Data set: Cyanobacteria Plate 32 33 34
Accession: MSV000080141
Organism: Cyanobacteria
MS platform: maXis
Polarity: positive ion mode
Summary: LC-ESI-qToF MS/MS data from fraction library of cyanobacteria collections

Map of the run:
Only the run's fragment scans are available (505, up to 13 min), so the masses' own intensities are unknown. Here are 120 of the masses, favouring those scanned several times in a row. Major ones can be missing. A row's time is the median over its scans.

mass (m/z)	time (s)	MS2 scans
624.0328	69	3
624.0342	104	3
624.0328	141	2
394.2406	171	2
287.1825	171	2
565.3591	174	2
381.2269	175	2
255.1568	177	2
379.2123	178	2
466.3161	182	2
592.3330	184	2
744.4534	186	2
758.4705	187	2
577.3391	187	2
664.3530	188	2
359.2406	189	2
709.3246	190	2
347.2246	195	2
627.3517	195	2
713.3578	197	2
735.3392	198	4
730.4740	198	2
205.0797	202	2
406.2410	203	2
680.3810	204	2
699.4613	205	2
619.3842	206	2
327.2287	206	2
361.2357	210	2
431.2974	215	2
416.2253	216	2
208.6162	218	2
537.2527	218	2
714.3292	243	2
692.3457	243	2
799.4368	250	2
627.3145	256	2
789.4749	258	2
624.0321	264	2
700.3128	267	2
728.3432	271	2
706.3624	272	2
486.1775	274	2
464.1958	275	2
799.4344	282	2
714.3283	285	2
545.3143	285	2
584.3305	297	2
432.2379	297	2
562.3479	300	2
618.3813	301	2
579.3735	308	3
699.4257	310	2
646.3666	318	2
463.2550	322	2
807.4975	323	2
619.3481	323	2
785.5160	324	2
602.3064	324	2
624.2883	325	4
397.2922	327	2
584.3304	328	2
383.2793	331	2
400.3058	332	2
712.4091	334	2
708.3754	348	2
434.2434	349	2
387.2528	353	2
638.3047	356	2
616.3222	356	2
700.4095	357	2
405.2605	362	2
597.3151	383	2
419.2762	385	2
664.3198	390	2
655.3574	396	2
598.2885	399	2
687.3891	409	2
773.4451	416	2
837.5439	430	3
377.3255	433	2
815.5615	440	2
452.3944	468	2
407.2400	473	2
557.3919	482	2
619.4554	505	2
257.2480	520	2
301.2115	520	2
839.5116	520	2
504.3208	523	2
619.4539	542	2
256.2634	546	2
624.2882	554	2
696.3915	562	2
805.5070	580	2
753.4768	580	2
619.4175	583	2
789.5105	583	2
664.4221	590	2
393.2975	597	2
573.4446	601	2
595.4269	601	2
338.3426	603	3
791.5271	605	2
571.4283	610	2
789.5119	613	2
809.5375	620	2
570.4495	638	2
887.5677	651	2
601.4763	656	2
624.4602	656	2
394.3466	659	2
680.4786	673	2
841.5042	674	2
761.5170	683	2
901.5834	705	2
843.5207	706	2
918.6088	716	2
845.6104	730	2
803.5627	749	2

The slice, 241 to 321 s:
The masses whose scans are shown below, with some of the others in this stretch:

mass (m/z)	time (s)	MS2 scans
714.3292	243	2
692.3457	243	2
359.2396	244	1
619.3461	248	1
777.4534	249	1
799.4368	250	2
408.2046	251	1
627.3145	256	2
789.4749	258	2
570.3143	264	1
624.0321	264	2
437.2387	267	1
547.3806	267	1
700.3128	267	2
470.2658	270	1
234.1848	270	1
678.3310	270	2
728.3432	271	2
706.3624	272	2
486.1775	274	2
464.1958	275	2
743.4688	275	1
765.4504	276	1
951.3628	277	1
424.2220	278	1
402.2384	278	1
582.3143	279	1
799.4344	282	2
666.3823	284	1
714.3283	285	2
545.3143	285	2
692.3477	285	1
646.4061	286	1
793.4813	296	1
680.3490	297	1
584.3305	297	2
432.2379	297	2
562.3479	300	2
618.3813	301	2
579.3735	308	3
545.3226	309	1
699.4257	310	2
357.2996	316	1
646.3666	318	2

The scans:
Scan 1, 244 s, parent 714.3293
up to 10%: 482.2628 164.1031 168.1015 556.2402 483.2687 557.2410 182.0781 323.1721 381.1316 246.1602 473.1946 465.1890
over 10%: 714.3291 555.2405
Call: Ion C37H49N5NaO6S+, likely [M+Na]+ of C37H49N5O6S; structure open. Estimated probability 0.74.
Fragment ions: 714.3291: precursor; 246.1602: C14H20N3O+; 168.1015: C9H14NO2+; 164.1031: C5H14N3O3+

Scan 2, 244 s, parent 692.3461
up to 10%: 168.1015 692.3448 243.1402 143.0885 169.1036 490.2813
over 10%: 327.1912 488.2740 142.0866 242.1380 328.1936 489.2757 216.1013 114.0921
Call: Elutes with scan 1, and together they fit one molecule, C37H49N5O6S, as [M+Na]+ there and [M+H]+ here. That would make the ion C37H50N5O6S+.
Fragment ions: 692.3448: precursor; 327.1912: C16H27N2O5+; 242.1380: C12H20NO4+; 216.1013: C13H14NO2+; 168.1015: C9H14NO2+; 142.0866: C7H12NO2+; 114.0921: C6H12NO+

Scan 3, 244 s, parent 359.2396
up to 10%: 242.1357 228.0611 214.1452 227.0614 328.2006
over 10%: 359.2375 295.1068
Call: Tentative composition C17H36NaO6+. Another ion of the same compound would help confirm this.

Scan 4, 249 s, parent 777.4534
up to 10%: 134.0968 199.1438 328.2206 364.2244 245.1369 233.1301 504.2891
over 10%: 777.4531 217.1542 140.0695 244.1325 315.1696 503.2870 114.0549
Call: Fragments with one fitting formula: 134.0968 C9H12N+, 114.0549 C5H8NO2+.

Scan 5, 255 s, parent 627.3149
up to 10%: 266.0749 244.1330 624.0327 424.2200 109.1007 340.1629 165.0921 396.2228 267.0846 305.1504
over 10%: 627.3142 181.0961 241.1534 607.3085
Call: Losses from the precursor: HF to 607.3085. Fragments with one fitting formula: 109.1007 C8H13+.

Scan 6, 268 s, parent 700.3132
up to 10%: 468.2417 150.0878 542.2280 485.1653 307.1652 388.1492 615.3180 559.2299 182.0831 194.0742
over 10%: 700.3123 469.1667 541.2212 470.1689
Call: Ion C36H47N5NaO6S+, likely [M+Na]+ of C36H47N5O6S; structure open. Estimated probability 0.74.
Fragment ions: 700.3123: precursor; 194.0742: C9H12N3S+

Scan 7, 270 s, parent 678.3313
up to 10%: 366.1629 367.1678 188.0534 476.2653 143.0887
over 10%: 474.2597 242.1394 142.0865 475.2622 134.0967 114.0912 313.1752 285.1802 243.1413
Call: Appears at about the same time as scan 6, and together they fit one molecule, C36H47N5O6S, as [M+Na]+ there and [M+H]+ here. So this ion is probably C36H48N5O6S+.
Fragment ions: 366.1629: C21H24N3OS+; 285.1802: C14H25N2O4+; 188.0534: C11H10NS+; 142.0865: C7H12NO2+; 134.0967: C9H12N+; 114.0912: C6H12NO+

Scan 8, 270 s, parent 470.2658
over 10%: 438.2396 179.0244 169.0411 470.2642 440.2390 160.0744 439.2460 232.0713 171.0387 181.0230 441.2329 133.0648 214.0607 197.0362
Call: Tentative composition C26H36N3O5+. Estimated probability 0.56.
Fragment ions: 470.2642: precursor; 439.2460: C25H33N3O4+•; 438.2396: C25H32N3O4+; 232.0713: C11H10N3O3+; 214.0607: C11H8N3O2+; 171.0387: C6H7N2O4+; 133.0648: C9H9O+

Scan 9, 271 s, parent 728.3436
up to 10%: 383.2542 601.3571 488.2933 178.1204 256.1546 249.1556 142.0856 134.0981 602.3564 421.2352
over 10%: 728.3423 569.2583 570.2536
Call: Tentative composition C41H47N5NaO6+. A better scan would help confirm this. Estimated probability 0.69.
Fragment ions: 728.3423: precursor; 601.3571: C39H45N4O2+; 178.1204: C9H17NNaO+; 142.0856: C7H12NO2+

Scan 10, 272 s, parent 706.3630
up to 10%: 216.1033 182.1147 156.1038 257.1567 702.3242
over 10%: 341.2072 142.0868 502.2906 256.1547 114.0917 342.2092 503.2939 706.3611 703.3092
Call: Tentative composition C41H48N5O6+. Another ion of the same compound would help confirm this. Estimated probability 0.63.
Fragment ions: 706.3611: precursor; 503.2939: C36H39O2+; 502.2906: C27H40N3O6+; 341.2072: C17H29N2O5+; 142.0868: C7H12NO2+; 114.0917: C6H12NO+

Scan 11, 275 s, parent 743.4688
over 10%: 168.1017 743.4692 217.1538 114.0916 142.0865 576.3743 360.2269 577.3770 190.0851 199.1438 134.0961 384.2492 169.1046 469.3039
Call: Fragments with one fitting formula: 142.0865 C7H12NO2+, 134.0961 C9H12N+, 114.0916 C6H12NO+.

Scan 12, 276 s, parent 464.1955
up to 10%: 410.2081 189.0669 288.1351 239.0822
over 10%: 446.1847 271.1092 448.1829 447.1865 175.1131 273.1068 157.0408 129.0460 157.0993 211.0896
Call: Losses from the precursor: H2O to 446.1847.

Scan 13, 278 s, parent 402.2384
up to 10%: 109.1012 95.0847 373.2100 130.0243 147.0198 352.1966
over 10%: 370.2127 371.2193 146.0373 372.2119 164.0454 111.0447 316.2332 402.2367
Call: Losses from the precursor: CH4O to 370.2127. Fragments with one fitting formula: 111.0447 C6H7O2+, 109.1012 C8H13+.

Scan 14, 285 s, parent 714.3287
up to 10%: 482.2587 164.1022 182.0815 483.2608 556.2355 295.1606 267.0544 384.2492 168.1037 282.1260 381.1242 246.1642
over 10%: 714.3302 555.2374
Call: Ion C37H49N5NaO6S+, likely [M+Na]+ of C37H49N5O6S; structure open. A better scan would help confirm this. Estimated probability 0.72.
Fragment ions: 714.3302: precursor; 246.1642: C11H24N3OS+; 182.0815: C9H12NO3+; 164.1022: C5H14N3O3+

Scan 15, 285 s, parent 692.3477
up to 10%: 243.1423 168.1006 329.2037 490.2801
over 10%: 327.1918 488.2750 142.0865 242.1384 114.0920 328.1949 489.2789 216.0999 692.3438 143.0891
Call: Comes out with scan 14, and the two masses fit one molecule, C37H49N5O6S, as [M+Na]+ there and [M+H]+ here. The ion is then C37H50N5O6S+.
Fragment ions: 692.3438: precursor; 329.2037: C20H29N2S+; 327.1918: C16H27N2O5+; 142.0865: C7H12NO2+; 114.0920: C6H12NO+

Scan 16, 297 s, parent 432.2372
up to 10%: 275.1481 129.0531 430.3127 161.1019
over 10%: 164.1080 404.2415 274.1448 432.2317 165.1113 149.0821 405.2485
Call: Losses from the precursor: CO to 404.2415. Fragments with one fitting formula: 164.1080 C10H14NO+.

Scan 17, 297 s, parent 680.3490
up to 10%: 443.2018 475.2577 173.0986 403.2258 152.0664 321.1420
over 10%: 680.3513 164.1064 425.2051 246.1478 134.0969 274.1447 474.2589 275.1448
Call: Fragments with one fitting formula: 134.0969 C9H12N+.

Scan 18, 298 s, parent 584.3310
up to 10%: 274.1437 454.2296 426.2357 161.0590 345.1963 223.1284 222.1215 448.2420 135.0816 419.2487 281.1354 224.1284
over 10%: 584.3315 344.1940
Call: Tentative composition C30H47N3NaO7+. Estimated probability 0.74.
Fragment ions: 584.3315: precursor; 454.2296: C23H33N3NaO5+; 419.2487: C21H36N2NaO5+; 344.1940: C17H27N3NaO3+; 274.1437: C16H20NO3+; 224.1284: C12H18NO3+; 223.1284: C8H19N2O5+; 222.1215: C9H17N3NaO2+; 161.0590: C10H9O2+

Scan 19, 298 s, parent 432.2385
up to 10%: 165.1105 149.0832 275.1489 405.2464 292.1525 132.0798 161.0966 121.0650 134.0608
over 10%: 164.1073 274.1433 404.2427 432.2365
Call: Losses from the precursor: CO to 404.2427. Fragments with one fitting formula: 164.1073 C10H14NO+.

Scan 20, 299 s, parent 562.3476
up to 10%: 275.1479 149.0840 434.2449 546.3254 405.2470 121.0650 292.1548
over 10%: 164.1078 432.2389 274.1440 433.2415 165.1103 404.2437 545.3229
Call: Tentative composition C30H48N3O7+. Another ion of the same compound would help confirm this. Estimated probability 0.71.
Fragment ions: 545.3229: C30H45N2O7+; 432.2389: C24H34NO6+; 404.2437: C23H34NO5+; 274.1440: C16H20NO3+; 164.1078: C10H14NO+

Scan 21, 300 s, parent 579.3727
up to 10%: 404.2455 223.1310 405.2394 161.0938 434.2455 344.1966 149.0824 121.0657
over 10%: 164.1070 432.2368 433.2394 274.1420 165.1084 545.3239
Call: Tentative composition C30H51N4O7+. Estimated probability 0.51.
Fragment ions: 432.2368: C24H34NO6+; 404.2455: C23H34NO5+; 344.1966: C19H26N3O3+; 164.1070: C10H14NO+; 149.0824: C7H9N4+; 121.0657: C8H9O+

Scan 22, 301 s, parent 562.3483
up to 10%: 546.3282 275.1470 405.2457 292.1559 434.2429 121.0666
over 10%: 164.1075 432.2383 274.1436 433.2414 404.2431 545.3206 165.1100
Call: Tentative composition C30H48N3O7+. Another ion of the same compound would help confirm this. Estimated probability 0.72.
Fragment ions: 545.3206: C30H45N2O7+; 432.2383: C24H34NO6+; 404.2431: C23H34NO5+; 292.1559: C16H22NO4+; 274.1436: C16H20NO3+; 164.1075: C10H14NO+

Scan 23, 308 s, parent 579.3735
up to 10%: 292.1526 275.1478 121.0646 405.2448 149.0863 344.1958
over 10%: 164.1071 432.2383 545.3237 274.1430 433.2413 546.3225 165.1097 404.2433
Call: Tentative composition C30H51N4O7+. Estimated probability 0.51.
Fragment ions: 432.2383: C24H34NO6+; 404.2433: C23H34NO5+; 274.1430: C16H20NO3+; 164.1071: C10H14NO+; 121.0646: C8H9O+

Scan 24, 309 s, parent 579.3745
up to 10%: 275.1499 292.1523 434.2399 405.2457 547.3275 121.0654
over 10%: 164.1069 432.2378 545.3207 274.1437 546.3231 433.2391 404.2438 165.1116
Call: Tentative composition C30H51N4O7+. Estimated probability 0.51.
Fragment ions: 432.2378: C24H34NO6+; 404.2438: C23H34NO5+; 274.1437: C16H20NO3+; 164.1069: C10H14NO+

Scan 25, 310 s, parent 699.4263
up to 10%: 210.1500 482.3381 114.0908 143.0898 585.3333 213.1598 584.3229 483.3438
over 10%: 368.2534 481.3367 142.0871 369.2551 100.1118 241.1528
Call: Fragments with one fitting formula: 142.0871 C7H12NO2+, 100.1118 C6H14N+.

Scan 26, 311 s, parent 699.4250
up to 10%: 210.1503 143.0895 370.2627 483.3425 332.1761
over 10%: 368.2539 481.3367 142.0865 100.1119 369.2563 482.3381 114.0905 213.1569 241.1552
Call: Fragments with one fitting formula: 142.0865 C7H12NO2+, 100.1119 C6H14N+.

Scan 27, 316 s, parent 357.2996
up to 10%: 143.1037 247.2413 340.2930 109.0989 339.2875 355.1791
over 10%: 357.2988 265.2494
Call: Composition C21H41O4+; not identified further.

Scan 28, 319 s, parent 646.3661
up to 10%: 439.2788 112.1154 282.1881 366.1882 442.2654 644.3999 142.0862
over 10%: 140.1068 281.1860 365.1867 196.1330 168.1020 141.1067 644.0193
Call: Unassigned.

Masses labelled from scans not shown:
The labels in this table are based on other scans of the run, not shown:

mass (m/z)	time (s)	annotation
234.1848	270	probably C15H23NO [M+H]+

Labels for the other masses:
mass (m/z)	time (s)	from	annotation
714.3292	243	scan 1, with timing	probably [M+Na]+ of the molecule that gives 692.3457 (C37H49N5O6S)
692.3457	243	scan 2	probably C37H49N5O6S [M+H]+
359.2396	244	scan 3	tentatively C17H36NaO6+
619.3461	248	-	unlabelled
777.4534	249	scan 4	unlabelled
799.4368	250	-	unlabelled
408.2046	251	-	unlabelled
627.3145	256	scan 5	unlabelled
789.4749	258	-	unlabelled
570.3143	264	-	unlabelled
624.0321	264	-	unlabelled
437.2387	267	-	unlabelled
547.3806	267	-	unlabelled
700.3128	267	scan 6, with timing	probably [M+Na]+ of the molecule that gives 678.3310 (C36H47N5O6S)
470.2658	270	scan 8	tentatively C26H36N3O5+
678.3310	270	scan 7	probably C36H47N5O6S [M+H]+
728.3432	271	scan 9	tentatively C41H47N5NaO6+
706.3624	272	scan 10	tentatively C41H48N5O6+
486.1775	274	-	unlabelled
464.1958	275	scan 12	unlabelled
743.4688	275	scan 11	unlabelled
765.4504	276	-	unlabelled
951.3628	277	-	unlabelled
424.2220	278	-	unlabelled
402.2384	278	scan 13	unlabelled
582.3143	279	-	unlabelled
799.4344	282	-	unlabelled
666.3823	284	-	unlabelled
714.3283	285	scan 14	probably C37H49N5O6S [M+Na]+
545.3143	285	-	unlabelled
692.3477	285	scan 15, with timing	probably [M+H]+ of the molecule that gives 714.3283 (C37H49N5O6S)
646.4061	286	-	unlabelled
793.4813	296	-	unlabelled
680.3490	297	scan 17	unlabelled
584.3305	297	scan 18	tentatively C30H47N3NaO7+
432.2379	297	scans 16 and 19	unlabelled
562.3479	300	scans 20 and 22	tentatively C30H48N3O7+
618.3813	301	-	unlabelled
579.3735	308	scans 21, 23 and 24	tentatively C30H51N4O7+
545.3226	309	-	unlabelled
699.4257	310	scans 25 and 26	unlabelled
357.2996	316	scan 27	probably C21H41O4+
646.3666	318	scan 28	unlabelled

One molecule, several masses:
- At 243 s, 2 masses probably come from one molecule, C37H49N5O6S: 692.3457 [M+H]+ and 714.3292 [M+Na]+.
- At 270 s, 2 masses probably come from one molecule, C36H47N5O6S: 678.3310 [M+H]+ and 700.3128 [M+Na]+.
- At 285 s, 2 masses probably come from one molecule, C37H49N5O6S: 714.3283 [M+Na]+ and 692.3477 [M+H]+.